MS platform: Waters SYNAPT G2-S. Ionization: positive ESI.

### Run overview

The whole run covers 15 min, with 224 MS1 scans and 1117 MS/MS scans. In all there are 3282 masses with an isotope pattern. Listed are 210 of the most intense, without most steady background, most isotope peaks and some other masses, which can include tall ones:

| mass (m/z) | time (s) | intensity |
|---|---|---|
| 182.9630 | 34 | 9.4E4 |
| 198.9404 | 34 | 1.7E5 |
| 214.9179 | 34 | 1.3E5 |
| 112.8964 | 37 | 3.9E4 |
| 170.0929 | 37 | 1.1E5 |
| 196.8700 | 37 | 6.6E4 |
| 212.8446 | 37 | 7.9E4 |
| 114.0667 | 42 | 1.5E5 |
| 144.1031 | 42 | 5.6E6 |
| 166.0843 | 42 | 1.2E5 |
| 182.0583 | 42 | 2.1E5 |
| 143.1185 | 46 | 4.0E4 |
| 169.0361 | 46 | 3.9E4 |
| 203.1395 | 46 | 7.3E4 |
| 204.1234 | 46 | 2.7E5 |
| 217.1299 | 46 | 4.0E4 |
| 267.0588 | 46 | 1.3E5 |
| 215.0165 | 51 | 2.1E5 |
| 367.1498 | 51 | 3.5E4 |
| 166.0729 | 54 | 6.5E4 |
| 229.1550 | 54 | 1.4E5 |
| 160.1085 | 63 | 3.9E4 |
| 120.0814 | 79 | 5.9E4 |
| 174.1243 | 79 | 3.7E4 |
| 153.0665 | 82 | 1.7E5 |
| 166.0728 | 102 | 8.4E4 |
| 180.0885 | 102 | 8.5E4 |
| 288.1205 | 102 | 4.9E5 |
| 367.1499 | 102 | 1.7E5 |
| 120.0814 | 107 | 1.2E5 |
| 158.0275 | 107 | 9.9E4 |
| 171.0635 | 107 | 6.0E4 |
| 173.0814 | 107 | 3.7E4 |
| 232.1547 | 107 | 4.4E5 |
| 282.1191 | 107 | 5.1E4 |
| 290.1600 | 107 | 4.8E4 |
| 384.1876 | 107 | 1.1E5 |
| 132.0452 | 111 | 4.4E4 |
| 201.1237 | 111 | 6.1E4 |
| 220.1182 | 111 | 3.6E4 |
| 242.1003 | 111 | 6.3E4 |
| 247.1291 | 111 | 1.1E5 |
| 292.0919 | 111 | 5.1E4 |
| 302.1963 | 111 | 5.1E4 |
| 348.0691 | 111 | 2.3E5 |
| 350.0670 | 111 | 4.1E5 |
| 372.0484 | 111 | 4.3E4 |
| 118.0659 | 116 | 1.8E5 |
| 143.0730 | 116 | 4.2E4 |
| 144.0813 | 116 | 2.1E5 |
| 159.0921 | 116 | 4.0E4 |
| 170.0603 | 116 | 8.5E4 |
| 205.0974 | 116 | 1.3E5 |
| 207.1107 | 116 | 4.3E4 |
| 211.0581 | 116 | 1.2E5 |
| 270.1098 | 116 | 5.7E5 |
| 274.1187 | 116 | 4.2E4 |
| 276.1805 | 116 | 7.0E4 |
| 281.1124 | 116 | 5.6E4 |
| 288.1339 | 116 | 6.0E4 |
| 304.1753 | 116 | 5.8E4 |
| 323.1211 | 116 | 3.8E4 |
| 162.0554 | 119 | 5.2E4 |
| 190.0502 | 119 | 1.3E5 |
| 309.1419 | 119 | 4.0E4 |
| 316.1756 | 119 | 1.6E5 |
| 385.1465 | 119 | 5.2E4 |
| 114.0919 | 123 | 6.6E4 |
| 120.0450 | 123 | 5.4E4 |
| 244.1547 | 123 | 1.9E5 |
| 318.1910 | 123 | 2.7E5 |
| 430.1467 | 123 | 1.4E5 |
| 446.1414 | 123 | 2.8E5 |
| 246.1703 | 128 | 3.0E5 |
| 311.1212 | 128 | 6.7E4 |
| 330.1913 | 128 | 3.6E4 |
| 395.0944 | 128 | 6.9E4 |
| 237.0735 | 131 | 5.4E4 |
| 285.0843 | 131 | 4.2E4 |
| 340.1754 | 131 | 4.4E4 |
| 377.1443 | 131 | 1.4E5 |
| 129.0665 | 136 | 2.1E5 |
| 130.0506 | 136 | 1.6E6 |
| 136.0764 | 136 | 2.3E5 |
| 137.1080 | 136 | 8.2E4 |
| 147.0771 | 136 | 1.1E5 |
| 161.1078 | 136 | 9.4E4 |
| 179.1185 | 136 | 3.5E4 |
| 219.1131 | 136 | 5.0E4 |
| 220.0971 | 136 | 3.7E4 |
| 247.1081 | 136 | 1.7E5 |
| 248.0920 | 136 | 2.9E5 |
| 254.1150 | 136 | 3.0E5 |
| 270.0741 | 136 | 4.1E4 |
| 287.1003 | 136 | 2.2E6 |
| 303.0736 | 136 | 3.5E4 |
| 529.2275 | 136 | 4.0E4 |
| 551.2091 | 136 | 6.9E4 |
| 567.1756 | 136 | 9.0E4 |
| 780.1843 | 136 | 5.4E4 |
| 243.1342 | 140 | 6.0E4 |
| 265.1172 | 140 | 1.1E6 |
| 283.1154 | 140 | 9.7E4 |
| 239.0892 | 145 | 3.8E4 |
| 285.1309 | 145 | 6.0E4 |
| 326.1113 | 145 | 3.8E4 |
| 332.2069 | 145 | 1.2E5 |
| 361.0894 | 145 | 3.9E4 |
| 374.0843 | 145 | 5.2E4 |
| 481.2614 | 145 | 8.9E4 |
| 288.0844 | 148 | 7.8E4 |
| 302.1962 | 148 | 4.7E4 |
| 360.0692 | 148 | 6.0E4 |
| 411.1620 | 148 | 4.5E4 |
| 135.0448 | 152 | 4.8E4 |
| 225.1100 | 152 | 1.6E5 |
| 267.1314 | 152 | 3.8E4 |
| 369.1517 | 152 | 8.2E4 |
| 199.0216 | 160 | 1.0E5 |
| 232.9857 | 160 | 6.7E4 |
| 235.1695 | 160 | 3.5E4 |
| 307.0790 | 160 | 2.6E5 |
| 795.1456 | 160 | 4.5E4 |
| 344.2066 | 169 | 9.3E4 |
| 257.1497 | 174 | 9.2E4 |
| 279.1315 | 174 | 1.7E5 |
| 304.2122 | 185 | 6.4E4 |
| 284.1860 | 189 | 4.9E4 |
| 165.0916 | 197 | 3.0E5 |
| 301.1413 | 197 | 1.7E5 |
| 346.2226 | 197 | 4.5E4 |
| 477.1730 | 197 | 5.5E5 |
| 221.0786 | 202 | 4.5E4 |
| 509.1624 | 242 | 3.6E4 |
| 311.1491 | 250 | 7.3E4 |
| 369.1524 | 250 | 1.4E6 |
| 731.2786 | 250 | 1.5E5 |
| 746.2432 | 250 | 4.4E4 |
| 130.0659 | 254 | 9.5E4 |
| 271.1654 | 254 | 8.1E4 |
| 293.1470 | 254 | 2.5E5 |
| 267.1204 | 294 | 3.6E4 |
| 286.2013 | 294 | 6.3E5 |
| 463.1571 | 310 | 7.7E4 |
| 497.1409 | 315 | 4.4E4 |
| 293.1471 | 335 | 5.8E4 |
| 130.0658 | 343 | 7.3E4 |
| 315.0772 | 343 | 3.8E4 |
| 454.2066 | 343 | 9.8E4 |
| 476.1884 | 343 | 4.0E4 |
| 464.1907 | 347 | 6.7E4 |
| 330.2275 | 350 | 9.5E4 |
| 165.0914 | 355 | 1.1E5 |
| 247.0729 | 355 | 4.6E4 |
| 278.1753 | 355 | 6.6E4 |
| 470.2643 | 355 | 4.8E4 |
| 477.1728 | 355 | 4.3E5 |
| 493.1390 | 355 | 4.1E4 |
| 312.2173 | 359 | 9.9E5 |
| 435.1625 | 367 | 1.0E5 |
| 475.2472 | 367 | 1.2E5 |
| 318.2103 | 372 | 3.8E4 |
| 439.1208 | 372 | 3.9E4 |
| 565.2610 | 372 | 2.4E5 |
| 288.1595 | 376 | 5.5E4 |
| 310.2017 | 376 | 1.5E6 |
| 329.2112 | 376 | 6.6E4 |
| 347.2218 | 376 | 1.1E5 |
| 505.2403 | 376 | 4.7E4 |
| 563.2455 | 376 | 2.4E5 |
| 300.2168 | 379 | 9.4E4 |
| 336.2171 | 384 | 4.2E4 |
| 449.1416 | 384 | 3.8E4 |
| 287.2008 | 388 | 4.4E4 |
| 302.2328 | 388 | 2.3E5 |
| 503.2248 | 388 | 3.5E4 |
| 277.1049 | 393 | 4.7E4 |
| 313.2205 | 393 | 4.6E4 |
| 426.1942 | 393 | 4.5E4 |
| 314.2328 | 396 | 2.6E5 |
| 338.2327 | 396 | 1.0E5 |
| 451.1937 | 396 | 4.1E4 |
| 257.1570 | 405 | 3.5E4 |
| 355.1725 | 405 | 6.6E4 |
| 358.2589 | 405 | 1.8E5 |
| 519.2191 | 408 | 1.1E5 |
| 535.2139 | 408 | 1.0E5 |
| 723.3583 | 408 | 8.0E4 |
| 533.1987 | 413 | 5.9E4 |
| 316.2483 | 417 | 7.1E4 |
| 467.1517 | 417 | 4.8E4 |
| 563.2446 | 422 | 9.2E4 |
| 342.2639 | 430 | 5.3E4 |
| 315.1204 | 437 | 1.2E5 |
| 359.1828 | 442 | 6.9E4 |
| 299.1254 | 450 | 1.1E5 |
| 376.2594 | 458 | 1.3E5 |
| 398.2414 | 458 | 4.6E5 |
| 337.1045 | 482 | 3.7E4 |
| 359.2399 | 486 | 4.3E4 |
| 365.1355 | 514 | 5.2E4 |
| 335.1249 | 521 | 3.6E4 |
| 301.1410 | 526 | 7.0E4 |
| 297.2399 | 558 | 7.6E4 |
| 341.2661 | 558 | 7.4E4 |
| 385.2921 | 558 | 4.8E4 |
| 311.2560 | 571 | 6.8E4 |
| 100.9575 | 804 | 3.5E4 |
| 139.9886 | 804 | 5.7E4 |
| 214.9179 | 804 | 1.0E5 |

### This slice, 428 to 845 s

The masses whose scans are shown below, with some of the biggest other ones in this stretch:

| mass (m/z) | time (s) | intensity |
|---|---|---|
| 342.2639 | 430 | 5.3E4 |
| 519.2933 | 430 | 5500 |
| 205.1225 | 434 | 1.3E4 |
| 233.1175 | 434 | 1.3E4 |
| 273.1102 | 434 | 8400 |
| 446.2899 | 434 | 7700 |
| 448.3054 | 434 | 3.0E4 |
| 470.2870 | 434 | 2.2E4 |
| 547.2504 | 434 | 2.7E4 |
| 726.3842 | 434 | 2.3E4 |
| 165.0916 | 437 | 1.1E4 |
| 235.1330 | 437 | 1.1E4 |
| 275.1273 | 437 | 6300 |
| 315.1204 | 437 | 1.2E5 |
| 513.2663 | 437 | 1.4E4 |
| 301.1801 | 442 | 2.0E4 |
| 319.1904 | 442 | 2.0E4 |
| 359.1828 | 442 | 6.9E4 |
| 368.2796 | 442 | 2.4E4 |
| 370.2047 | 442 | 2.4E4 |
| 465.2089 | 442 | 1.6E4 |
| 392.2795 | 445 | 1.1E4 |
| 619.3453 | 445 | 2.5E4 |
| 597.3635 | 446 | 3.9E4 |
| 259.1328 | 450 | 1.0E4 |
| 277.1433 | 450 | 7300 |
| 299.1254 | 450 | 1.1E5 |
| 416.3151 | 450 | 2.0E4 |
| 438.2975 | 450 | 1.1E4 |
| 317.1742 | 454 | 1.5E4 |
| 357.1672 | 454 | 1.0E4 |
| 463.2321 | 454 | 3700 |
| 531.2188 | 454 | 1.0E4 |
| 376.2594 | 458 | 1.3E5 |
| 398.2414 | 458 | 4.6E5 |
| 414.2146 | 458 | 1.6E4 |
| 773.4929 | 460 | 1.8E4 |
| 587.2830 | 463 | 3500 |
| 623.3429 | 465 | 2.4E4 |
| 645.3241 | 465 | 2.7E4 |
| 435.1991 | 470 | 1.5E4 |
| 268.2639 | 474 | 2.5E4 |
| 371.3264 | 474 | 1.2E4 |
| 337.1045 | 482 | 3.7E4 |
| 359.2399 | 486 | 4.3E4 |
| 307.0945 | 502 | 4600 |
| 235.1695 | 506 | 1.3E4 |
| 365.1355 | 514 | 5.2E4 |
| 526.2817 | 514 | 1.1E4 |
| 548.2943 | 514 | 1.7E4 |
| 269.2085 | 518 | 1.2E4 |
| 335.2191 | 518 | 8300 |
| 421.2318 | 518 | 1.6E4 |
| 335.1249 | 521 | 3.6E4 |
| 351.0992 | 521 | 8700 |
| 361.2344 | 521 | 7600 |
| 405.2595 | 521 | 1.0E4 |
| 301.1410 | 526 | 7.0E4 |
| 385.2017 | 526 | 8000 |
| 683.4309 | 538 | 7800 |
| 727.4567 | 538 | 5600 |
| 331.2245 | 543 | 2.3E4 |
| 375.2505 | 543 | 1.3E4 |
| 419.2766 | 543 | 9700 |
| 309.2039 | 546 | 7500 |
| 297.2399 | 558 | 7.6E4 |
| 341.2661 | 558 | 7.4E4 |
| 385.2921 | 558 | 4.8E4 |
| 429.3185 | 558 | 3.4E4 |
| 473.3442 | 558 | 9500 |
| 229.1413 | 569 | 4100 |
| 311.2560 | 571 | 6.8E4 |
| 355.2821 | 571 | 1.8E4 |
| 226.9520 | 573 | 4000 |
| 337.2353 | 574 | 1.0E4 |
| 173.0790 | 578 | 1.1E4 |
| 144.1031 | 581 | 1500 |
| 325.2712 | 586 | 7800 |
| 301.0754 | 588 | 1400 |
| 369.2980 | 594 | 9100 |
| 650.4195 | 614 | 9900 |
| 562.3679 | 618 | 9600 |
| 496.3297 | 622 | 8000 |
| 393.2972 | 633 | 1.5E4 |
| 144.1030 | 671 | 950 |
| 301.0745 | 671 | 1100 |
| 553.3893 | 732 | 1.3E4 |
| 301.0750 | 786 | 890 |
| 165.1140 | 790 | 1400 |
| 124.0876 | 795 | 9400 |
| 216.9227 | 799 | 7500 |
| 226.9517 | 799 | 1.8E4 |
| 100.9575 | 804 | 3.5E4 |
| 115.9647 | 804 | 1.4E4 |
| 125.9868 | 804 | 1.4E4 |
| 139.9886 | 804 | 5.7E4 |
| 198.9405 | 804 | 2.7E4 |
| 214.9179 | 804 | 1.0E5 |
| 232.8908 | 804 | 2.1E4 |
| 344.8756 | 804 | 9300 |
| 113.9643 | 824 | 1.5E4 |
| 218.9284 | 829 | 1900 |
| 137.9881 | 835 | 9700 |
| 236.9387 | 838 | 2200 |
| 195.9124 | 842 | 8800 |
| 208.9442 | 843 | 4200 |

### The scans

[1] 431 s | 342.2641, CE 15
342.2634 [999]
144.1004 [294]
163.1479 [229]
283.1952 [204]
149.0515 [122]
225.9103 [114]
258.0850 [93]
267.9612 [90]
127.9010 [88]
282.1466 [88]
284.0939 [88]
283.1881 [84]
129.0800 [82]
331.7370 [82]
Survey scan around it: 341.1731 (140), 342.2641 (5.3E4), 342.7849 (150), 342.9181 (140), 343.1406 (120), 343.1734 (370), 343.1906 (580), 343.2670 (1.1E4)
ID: Best ion formula, uncertain: C19H36NO4+.

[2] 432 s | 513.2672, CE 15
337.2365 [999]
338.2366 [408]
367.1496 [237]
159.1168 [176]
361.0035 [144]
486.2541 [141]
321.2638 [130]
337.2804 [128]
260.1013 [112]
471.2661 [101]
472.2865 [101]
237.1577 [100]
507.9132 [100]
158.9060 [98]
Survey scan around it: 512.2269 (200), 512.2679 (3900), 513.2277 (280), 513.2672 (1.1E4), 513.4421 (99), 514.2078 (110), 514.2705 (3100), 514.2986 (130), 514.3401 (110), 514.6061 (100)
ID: Best ion formula, uncertain: C24H42NaO10+. This scan alone may not settle the call.

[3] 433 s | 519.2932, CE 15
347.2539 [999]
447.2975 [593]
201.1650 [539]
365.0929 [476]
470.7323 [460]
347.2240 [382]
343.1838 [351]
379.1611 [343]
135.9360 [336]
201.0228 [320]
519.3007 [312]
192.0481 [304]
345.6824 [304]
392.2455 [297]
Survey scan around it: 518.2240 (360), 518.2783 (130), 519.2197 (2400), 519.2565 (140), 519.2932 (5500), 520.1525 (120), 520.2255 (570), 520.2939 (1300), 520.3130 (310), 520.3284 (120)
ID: Best ion formula, uncertain: C27H44NaO8+. This scan alone may not settle the call.

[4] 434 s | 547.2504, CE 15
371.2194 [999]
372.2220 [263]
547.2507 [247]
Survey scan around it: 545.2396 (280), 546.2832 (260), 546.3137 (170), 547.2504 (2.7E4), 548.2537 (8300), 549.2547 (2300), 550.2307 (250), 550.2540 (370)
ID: Best ion formula, uncertain: C27H40NaO10+. (p = 0.60).
Assigned peaks: 371.2194 = C21H32NaO4+ | 547.2507 = C27H40NaO10+ precursor

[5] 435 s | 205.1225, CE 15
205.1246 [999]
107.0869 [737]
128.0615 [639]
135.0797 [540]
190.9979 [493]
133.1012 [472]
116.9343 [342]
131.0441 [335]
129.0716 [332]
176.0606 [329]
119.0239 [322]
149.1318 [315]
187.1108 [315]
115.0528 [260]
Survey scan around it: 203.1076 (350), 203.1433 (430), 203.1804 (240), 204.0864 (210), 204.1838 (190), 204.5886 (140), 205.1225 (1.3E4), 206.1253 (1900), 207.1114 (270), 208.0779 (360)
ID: Candidate ion formulas, none certain: C13H17O2+ 0.87. Under C13H17O2+: fragments: 187.1108 C13H15O+, 149.1318 C11H17+, 135.0797 C9H11O+, 133.1012 C10H13+, 107.0869 C8H11+.

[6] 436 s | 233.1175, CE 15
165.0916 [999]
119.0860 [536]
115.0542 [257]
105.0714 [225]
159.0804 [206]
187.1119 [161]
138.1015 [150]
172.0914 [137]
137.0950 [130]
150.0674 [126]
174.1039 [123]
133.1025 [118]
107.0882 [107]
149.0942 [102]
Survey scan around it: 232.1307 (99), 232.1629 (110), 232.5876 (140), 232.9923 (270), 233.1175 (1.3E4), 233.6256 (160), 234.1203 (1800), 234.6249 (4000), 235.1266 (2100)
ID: Ion formula C14H17O3+; adduct and structure open. (p = 1.00).
Assigned peaks: 105.0714 = C8H9+ | 115.0542 = C9H7+ | 119.0860 = C9H11+ | 133.1025 = C10H13+ | 137.0950 = C9H13O+ loss of C5H4O2 | 159.0804 = C11H11O+ loss of C3H6O2 | 165.0916 = C10H13O2+ loss of C4H4O | 187.1119 = C13H15O+ loss of CH2O2

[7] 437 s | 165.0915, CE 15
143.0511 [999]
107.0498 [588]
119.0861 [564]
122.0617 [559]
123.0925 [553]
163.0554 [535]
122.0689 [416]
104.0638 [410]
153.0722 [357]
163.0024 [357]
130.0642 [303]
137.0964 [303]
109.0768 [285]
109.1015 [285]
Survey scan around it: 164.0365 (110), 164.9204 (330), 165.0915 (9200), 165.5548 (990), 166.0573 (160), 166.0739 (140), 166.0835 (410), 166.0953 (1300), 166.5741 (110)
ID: Best ion formula, uncertain: C10H13O2+. May be an in-source fragment. Some main peaks are unassigned, so the spectrum may be mixed.

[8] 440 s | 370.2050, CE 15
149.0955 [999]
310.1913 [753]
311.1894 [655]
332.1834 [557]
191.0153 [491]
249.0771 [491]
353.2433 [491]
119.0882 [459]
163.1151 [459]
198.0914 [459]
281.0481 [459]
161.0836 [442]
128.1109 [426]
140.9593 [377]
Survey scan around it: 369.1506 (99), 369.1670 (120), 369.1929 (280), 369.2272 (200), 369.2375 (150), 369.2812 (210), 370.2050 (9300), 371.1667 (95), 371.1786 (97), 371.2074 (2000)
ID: Best ion formula, uncertain: C19H32NO4S+. The call may need more than this one scan. (p = 0.53).
Assigned peaks: 119.0882 = C6H15S+ | 149.0955 = C10H13O+ | 163.1151 = C8H19OS+ | 191.0153 = C10H7O2S+ | 198.0914 = C13H12NO+

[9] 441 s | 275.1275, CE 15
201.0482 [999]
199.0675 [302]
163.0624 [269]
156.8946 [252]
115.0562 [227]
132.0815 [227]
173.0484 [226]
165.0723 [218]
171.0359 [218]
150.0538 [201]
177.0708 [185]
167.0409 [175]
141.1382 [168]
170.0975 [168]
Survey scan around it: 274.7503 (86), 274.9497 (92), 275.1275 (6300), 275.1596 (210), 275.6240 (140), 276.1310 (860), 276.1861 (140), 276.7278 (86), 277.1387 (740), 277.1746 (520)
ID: Low-mass fragments fit 170.0975 C12H12N+, 141.1382 C8H17N2+, 132.0815 C9H10N+.

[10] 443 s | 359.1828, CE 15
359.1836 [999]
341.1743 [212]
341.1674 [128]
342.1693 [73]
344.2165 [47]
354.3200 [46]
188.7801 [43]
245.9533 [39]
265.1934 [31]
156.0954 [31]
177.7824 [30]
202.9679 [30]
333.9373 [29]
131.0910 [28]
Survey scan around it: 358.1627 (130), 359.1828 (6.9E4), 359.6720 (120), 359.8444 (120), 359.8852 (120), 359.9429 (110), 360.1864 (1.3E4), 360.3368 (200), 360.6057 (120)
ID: Precursor loses H2O to 341.1743.

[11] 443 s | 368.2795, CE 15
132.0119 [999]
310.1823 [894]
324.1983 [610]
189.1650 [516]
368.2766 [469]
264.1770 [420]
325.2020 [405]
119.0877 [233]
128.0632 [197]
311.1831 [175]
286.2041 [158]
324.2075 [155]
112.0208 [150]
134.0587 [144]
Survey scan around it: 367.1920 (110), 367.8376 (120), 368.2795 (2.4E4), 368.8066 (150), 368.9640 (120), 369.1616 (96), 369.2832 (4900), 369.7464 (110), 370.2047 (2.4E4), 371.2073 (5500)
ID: Best ion formula, uncertain: C21H38NO4+. Some main peaks are unassigned, so the spectrum may be mixed.

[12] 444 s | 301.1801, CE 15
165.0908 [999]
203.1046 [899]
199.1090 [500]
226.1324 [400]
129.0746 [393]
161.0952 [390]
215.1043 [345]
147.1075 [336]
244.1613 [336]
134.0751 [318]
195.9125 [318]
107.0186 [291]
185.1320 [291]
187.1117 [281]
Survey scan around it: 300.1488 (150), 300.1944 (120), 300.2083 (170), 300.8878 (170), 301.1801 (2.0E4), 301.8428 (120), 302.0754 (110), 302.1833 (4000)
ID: Unknown.

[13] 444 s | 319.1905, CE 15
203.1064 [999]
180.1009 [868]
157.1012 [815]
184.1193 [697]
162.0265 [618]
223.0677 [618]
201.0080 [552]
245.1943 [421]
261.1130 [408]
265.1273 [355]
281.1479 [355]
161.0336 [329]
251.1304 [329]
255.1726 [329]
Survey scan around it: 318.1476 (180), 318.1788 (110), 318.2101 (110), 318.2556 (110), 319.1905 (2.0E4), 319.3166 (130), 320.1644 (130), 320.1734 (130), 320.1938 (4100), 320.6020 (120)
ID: Best ion formula, uncertain: C19H27O4+. Some main peaks are unassigned, so the spectrum may be mixed.

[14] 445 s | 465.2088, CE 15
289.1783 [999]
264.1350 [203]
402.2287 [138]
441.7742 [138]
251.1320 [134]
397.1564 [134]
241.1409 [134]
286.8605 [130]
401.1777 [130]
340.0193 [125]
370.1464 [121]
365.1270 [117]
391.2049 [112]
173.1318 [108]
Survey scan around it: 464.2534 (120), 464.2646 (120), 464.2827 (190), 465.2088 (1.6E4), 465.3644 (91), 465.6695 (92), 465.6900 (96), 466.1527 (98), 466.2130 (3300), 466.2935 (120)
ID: Precursor loses C6H8O6 to 289.1783.

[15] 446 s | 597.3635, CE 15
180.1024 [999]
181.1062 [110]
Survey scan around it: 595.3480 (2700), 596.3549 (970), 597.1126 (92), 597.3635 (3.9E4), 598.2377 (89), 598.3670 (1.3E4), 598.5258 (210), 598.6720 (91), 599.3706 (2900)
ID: Tentatively Stercobilinogen, CCC1C(=O)NC(Cc2[nH]c(Cc3[nH]c(CC4NC(=O)C(C)C4CC)c(C)c3CCC(=O)O)c(CCC(=O)O)c2C)C1C (C33H48N4O6, [M+H]+). (p = 0.69). Class: Tetrapyrroles and derivatives.
Assigned peaks: 180.1024 = C10H14NO2+
Candidates for C33H48N4O6 [M+H]+, with the chance of each: Stercobilinogen, CCC1C(=O)NC(Cc2[nH]c(Cc3[nH]c(CC4NC(=O)C(C)C4CC)c(C)c3CCC(=O)O)c(CCC(=O)O)c2C)C1C: 69% | other: 31%

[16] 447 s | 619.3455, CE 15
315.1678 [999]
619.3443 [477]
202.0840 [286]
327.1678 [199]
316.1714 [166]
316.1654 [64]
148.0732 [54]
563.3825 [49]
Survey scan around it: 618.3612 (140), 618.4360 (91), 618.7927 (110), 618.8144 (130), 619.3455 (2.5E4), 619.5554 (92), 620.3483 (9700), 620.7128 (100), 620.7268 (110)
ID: Likely Stercobilinogen, CCC1C(=O)NC(Cc2[nH]c(Cc3[nH]c(CC4NC(=O)C(C)C4CC)c(C)c3CCC(=O)O)c(CCC(=O)O)c2C)C1C (C33H48N4O6, [M+Na]+). (p = 0.72).
Candidates for C33H48N4O6 [M+Na]+, with the chance of each: Stercobilinogen, CCC1C(=O)NC(Cc2[nH]c(Cc3[nH]c(CC4NC(=O)C(C)C4CC)c(C)c3CCC(=O)O)c(CCC(=O)O)c2C)C1C: 72% | other: 28%

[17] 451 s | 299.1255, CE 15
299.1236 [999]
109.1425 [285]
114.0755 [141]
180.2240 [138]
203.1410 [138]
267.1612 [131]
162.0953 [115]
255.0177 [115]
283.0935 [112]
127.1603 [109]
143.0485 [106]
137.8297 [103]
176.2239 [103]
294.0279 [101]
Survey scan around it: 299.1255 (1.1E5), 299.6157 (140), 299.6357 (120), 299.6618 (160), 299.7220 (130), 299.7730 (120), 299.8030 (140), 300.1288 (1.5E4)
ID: Best ion formula, uncertain: C16H20NaO4+. This ion alone may not settle the call.

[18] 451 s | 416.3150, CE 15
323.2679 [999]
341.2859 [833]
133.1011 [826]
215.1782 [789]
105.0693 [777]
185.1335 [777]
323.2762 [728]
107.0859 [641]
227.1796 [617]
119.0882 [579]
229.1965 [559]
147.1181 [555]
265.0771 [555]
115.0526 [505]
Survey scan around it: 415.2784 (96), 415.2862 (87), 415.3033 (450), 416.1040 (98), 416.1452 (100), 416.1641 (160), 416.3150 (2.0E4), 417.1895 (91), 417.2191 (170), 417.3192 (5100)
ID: Best ion formula, uncertain: C26H42NO3+.

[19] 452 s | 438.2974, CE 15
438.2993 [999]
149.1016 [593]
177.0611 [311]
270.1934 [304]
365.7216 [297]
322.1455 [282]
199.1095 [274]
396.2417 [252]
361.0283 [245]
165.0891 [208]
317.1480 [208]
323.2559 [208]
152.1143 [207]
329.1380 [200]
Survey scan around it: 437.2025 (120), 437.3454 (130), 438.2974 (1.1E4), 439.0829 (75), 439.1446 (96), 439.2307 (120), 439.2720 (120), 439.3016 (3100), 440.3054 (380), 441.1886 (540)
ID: Ion formula C26H41NNaO3+; adduct and structure open. This ion alone may not settle the call. Some main peaks are unassigned, so the spectrum may be mixed.

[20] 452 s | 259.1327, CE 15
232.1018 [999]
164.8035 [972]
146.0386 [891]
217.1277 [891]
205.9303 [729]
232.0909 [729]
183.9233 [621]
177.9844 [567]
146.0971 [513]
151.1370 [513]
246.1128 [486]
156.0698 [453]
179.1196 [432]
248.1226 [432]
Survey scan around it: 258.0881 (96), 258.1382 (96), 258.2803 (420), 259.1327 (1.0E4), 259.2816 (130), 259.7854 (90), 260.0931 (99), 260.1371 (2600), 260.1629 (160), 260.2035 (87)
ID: Best ion formula, uncertain: C16H19O3+. This ion alone may not settle the call. Some main peaks are unassigned, so the spectrum may be mixed.

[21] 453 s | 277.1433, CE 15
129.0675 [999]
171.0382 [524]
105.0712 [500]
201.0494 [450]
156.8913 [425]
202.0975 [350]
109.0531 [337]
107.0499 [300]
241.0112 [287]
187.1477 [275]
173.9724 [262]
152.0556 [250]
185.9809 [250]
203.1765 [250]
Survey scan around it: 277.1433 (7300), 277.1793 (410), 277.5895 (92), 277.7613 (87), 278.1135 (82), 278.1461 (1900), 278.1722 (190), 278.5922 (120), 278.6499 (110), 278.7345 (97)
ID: Best ion formula, uncertain: C16H21O4+. This ion alone may not settle the call. Some main peaks are unassigned, so the spectrum may be mixed.

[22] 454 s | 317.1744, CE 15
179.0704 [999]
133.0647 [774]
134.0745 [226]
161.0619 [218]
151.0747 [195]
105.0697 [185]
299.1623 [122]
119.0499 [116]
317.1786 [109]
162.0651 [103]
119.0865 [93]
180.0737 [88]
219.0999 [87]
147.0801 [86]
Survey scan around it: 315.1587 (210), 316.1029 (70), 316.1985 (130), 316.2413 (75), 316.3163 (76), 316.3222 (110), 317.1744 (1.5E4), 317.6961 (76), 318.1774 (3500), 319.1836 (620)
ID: Ion formula C19H25O4+; adduct and structure open. (p = 0.99).
Assigned peaks: 105.0697 = C8H9+ | 119.0499 = C8H7O+ | 119.0865 = C9H11+ | 133.0647 = C9H9O+ | 147.0801 = C10H11O+ | 151.0747 = C9H11O2+ | 179.0704 = C10H11O3+ | 219.0999 = C13H15O3+ loss of C6H10O | 299.1623 = C19H23O3+ loss of H2O | 317.1786 = C19H25O4+ precursor

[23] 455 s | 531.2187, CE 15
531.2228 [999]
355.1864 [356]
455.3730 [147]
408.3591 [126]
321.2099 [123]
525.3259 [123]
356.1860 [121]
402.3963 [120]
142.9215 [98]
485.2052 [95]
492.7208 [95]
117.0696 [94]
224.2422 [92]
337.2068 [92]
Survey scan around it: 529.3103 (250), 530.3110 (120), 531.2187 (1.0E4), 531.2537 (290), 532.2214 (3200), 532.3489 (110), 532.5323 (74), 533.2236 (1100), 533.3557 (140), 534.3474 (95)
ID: Best ion formula, uncertain: C26H36NaO10+. This scan alone may not settle the call.

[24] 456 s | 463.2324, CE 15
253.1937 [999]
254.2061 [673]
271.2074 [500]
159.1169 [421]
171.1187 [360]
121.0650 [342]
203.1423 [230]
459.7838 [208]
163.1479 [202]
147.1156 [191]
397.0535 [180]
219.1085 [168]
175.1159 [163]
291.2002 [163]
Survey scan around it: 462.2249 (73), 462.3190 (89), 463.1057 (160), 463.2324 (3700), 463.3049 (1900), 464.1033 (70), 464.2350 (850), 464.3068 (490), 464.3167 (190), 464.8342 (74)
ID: Best ion formula, uncertain: C25H35O8+. (p = 0.83).
Assigned peaks: 121.0650 = C8H9O+ | 147.1156 = C11H15+ | 159.1169 = C12H15+ | 163.1479 = C12H19+ | 203.1423 = C14H19O+ | 253.1937 = C19H25+ | 271.2074 = C19H27O+

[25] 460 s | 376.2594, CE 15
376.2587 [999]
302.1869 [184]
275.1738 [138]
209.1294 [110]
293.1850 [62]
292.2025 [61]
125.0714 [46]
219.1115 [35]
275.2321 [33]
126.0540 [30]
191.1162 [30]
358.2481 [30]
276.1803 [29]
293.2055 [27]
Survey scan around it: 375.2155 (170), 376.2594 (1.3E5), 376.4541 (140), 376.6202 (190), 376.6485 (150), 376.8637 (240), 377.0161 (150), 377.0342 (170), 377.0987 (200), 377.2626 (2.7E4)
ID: Tentatively CC(C)(C)C(=O)Nc1cc(NC(=O)C(C)(C)C)cc(NC(=O)C(C)(C)C)c1 (C21H33N3O3, [M+H]+). (p = 0.65). Class: Benzene and substituted derivatives.
Assigned peaks: 125.0714 = C6H9N2O+ | 126.0540 = C6H8NO2+ | 209.1294 = C11H17N2O2+ | 219.1115 = C12H15N2O2+ | 275.1738 = C16H23N2O2+ | 292.2025 = C16H26N3O2+ loss of C5H8O | 293.1850 = C16H25N2O3+ loss of C5H9N | 302.1869 = C17H24N3O2+ loss of C4H10O | 358.2481 = C21H32N3O2+ loss of H2O | 376.2587 = C21H34N3O3+ precursor
Candidates for C21H33N3O3 [M+H]+, with the chance of each: CC(C)(C)C(=O)Nc1cc(NC(=O)C(C)(C)C)cc(NC(=O)C(C)(C)C)c1: 65% | other: 35%

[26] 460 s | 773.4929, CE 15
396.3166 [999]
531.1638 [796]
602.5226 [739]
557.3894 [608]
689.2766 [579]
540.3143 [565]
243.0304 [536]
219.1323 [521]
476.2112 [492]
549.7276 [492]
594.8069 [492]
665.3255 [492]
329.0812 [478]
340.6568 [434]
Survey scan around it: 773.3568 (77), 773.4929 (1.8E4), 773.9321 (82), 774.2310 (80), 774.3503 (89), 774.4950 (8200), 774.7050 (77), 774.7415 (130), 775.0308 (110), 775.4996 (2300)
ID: Ion formula C42H66N6NaO6+; adduct and structure open. This ion alone may not settle the call. Some main peaks are unassigned, so the spectrum may be mixed.

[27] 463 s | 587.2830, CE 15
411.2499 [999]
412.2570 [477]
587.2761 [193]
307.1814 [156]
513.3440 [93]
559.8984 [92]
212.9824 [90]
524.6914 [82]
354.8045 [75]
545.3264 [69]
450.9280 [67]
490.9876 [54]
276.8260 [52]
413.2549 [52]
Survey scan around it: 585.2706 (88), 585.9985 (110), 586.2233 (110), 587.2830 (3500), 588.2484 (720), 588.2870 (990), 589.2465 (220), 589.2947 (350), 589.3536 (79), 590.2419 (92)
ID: Best ion formula, uncertain: C30H44NaO10+. (p = 0.60).
Assigned peaks: 411.2499 = C24H36NaO4+

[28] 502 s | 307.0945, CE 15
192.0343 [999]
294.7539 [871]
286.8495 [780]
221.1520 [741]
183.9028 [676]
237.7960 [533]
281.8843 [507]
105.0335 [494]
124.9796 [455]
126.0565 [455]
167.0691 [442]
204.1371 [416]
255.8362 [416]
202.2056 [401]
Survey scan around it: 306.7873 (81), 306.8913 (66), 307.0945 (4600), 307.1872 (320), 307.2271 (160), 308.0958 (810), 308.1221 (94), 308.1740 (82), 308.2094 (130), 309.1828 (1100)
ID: Low-mass fragments fit 126.0565 C6H8NO2+.

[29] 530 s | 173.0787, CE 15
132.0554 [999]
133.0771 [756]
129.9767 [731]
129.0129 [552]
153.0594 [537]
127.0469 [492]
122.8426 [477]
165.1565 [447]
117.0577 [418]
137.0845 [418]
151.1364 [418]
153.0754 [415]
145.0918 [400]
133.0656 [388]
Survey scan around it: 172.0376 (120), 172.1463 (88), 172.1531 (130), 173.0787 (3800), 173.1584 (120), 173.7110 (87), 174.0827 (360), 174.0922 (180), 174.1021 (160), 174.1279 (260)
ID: Not annotated.

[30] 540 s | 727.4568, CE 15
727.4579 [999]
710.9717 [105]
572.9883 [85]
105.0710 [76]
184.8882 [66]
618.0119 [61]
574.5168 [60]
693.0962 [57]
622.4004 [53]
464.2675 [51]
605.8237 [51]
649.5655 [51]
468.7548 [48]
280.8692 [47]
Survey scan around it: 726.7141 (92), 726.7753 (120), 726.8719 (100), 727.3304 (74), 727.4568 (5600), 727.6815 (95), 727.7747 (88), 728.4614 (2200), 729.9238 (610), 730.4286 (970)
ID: Low-mass fragments fit 105.0710 C8H9+.

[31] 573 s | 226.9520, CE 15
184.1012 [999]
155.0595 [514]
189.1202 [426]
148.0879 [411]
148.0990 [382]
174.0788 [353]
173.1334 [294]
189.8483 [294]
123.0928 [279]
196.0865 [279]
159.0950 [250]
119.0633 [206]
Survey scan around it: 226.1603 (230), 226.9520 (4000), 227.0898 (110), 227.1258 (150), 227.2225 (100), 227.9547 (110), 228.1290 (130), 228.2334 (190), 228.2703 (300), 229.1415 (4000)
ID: Unknown.

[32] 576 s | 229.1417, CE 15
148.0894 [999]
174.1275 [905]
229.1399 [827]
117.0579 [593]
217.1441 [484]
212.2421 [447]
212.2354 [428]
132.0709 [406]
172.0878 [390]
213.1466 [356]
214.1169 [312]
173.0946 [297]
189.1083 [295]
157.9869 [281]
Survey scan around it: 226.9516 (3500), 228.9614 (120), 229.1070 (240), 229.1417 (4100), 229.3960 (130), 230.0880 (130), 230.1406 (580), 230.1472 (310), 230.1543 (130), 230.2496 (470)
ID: Unassigned.

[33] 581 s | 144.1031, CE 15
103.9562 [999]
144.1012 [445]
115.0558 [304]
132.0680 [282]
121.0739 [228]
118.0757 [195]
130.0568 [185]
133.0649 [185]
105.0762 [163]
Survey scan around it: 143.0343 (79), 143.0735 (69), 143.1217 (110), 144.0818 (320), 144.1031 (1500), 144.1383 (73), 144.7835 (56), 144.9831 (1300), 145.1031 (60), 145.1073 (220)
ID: Ion formula C7H14NO2+; adduct and structure open. This scan alone may not settle the call. Some main peaks are unassigned, so the spectrum may be mixed.

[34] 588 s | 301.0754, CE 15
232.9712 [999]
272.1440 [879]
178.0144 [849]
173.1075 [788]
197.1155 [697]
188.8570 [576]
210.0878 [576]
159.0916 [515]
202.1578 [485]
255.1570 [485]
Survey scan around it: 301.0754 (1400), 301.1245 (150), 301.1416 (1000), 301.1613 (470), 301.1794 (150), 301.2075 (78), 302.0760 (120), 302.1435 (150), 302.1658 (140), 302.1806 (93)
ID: Ion formula C18H15NaOP+; adduct and structure open. This ion alone may not settle the call. Some main peaks are unassigned, so the spectrum may be mixed. The spectrum may be mixed.

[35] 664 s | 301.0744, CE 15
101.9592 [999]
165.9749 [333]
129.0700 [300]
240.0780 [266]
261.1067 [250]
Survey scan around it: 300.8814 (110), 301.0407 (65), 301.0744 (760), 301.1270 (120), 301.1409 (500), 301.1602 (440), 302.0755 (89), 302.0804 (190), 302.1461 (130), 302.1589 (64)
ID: Ion formula C18H15NaOP+; adduct and structure open. This ion alone may not settle the call. Some main peaks are unassigned, so the spectrum may be mixed. The spectrum may be mixed.

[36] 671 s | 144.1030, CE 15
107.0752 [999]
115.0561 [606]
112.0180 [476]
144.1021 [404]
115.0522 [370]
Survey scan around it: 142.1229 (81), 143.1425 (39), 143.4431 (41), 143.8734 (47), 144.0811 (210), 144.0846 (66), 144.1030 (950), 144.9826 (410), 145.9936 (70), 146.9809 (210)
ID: Best ion formula, uncertain: C7H14NO2+. This scan alone may not settle the call. Some main peaks are unassigned, so the spectrum may be mixed.

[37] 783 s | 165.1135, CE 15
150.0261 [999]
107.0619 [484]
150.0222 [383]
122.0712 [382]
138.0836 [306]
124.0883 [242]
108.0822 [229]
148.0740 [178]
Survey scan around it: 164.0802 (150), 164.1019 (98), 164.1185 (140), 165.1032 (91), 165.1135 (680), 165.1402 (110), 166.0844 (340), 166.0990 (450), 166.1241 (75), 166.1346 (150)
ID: Best ion formula, uncertain: C8H13N4+. Some main peaks are unassigned, so the spectrum may be mixed. The spectrum may be mixed.

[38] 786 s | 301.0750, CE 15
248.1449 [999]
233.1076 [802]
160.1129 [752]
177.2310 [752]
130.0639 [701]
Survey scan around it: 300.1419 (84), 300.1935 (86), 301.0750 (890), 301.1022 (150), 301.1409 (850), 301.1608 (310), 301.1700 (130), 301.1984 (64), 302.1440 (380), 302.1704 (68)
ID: Ion formula C18H15NaOP+; adduct and structure open. This ion alone may not settle the call. Some main peaks are unassigned, so the spectrum may be mixed. The spectrum may be mixed.

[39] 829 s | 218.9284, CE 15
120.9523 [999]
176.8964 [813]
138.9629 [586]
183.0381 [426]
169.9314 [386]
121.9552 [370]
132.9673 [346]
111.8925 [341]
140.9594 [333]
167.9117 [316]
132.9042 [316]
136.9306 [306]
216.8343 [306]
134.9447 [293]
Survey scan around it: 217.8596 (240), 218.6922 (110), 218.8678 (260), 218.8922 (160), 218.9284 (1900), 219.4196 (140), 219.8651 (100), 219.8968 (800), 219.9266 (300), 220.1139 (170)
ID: Precursor loses HPO3 to 138.9629, H3PO4 to 120.9523. The spectrum may be mixed.

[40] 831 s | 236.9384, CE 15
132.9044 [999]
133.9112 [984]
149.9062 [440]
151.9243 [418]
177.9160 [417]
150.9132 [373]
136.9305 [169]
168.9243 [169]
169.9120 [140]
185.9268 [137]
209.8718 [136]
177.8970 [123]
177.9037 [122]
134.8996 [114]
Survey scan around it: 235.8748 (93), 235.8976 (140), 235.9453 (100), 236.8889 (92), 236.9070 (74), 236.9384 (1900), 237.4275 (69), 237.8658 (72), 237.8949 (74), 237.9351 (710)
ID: Reads as inorganic or metal-containing ion. This scan alone may not settle the call. (p = 0.78)

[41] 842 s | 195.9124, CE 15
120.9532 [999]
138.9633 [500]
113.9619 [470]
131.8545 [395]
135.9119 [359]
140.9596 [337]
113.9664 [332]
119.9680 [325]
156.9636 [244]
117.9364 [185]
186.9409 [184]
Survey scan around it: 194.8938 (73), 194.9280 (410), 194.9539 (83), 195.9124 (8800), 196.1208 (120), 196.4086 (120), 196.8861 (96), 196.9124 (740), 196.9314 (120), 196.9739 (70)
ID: Reads as inorganic or metal-containing ion. This scan alone may not settle the call. (p = 0.78)

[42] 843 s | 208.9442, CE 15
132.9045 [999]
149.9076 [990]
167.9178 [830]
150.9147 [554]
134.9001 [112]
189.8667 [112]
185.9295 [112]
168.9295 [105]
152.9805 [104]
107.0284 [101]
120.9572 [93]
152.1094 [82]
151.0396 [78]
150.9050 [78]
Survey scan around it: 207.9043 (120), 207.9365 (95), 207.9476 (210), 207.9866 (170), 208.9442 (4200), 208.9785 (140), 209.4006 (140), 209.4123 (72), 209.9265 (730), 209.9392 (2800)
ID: Reads as inorganic or metal-containing ion. (p = 0.80)

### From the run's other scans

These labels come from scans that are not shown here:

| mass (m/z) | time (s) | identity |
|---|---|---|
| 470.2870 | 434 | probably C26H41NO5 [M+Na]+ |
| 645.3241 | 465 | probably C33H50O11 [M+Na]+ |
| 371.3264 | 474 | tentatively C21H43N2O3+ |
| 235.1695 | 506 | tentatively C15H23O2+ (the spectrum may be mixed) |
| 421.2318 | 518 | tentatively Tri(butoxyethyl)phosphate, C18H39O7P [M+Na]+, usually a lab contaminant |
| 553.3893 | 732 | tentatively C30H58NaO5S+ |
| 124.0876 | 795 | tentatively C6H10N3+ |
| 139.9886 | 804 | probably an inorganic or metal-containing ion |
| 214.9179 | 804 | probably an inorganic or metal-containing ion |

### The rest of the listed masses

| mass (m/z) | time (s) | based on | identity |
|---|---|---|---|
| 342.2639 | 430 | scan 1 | tentatively C19H36NO4+ |
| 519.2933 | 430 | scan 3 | tentatively C27H44NaO8+ |
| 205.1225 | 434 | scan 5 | no label |
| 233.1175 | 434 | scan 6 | C14H17O3+ |
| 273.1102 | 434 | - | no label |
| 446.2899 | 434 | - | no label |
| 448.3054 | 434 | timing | probably [M+H]+ of the molecule that gives 470.2870 (C26H41NO5) |
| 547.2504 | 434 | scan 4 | tentatively C27H40NaO10+ |
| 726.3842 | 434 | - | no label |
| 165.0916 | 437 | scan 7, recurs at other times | tentatively C10H13O2+ (the spectrum may be mixed) (perhaps background, or a peak's tail) |
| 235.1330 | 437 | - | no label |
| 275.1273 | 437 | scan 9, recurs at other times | no label (perhaps background, or a peak's tail) |
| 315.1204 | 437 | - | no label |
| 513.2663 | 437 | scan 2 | tentatively C24H42NaO10+ |
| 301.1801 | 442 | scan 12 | no label |
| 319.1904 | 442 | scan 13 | tentatively C19H27O4+ (the spectrum may be mixed) |
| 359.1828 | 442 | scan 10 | no label |
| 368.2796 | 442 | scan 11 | tentatively C21H38NO4+ (the spectrum may be mixed) |
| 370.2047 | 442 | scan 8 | tentatively C19H32NO4S+ |
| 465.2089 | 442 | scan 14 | no label |
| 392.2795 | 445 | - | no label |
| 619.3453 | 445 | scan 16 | likely Stercobilinogen, C33H48N4O6 [M+Na]+ |
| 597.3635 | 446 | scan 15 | tentatively Stercobilinogen, C33H48N4O6 [M+H]+ |
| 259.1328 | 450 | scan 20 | tentatively C16H19O3+ (the spectrum may be mixed) |
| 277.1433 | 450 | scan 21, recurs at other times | tentatively C16H21O4+ (the spectrum may be mixed) (perhaps background, or a peak's tail) |
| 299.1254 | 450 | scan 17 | tentatively C16H20NaO4+ |
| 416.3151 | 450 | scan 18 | tentatively C26H42NO3+ |
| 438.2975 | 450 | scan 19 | probably C26H41NNaO3+ (the spectrum may be mixed) |
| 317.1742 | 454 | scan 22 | C19H25O4+ |
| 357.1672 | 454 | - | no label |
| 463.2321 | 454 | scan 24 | tentatively C25H35O8+ |
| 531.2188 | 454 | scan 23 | tentatively C26H36NaO10+ |
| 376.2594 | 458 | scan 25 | tentatively CC(C)(C)C(=O)Nc1cc(NC(=O)C(C)(C)C)cc(NC(=O)C(C)(C)C)c1, C21H33N3O3 [M+H]+, usually a lab contaminant |
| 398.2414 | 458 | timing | probably [M+Na]+ of the molecule that gives 376.2594 (C21H33N3O3), usually a lab contaminant |
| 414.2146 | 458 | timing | probably [M+K]+ of the molecule that gives 376.2594 (C21H33N3O3), usually a lab contaminant |
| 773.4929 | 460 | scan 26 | probably C42H66N6NaO6+ (the spectrum may be mixed) |
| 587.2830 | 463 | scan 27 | tentatively C30H44NaO10+ |
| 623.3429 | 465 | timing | probably [M+H]+ of the molecule that gives 645.3241 (C33H50O11) |
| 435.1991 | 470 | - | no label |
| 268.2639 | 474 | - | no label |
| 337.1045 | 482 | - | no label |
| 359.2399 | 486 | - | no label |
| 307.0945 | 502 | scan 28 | no label |
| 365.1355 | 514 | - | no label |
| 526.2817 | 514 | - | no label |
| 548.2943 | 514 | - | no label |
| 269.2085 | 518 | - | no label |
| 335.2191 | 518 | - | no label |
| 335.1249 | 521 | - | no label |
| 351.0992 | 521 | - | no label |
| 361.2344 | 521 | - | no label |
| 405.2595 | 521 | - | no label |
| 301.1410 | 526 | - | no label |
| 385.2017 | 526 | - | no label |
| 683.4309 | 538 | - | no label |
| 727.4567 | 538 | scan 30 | no label |
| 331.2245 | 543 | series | likely an ethoxylated polymer, in a series with steps of C2H4O |
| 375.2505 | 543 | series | likely an ethoxylated polymer, in a series with steps of C2H4O |
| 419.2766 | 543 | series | likely an ethoxylated polymer, in a series with steps of C2H4O |
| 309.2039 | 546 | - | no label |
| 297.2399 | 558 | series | likely an ethoxylated polymer, in a series with steps of C2H4O |
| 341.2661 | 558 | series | likely an ethoxylated polymer, in a series with steps of C2H4O |
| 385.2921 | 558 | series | likely an ethoxylated polymer, in a series with steps of C2H4O |
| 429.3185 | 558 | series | likely an ethoxylated polymer, in a series with steps of C2H4O |
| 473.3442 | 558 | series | likely an ethoxylated polymer, in a series with steps of C2H4O |
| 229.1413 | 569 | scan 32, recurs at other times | no label (perhaps background, or a peak's tail) |
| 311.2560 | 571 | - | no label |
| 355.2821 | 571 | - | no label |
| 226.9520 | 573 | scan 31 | no label |
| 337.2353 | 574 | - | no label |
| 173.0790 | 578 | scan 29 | no label |
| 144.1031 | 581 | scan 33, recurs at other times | probably C7H14NO2+ (the spectrum may be mixed) (perhaps background, or a peak's tail) |
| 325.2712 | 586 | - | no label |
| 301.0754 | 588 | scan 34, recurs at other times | probably C18H15NaOP+ (the spectrum may be mixed) (perhaps background, or a peak's tail) |
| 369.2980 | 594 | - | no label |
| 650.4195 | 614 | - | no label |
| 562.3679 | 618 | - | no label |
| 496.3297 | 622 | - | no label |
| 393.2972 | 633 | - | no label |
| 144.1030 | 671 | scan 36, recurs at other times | tentatively C7H14NO2+ (the spectrum may be mixed) (perhaps background, or a peak's tail) |
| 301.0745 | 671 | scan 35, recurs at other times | probably C18H15NaOP+ (the spectrum may be mixed) (perhaps background, or a peak's tail) |
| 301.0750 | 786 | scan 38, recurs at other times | probably C18H15NaOP+ (the spectrum may be mixed) (perhaps background, or a peak's tail) |
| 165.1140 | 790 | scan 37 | tentatively C8H13N4+ (the spectrum may be mixed) |
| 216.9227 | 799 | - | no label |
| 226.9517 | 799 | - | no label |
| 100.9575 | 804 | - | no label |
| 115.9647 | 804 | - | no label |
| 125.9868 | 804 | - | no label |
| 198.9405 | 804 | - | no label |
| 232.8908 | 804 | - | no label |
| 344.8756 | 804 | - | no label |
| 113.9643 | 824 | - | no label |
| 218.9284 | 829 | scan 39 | no label |
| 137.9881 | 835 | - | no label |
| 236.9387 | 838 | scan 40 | probably an inorganic or metal-containing ion |
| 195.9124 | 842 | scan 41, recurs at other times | probably an inorganic or metal-containing ion (perhaps background, or a peak's tail) |
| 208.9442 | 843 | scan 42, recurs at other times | probably an inorganic or metal-containing ion (perhaps background, or a peak's tail) |

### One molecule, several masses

- At 434 s, 2 masses probably come from one molecule, C26H41NO5: 470.2870 [M+Na]+ and 448.3054 [M+H]+.
- At 458 s, 3 masses probably come from one molecule, tentatively CC(C)(C)C(=O)Nc1cc(NC(=O)C(C)(C)C)cc(NC(=O)C(C)(C)C)c1 (C21H33N3O3), usually a lab contaminant: 376.2594 [M+H]+, 398.2414 [M+Na]+ and 414.2146 [M+K]+.
- At 465 s, 2 masses probably come from one molecule, C33H50O11: 645.3241 [M+Na]+ and 623.3429 [M+H]+.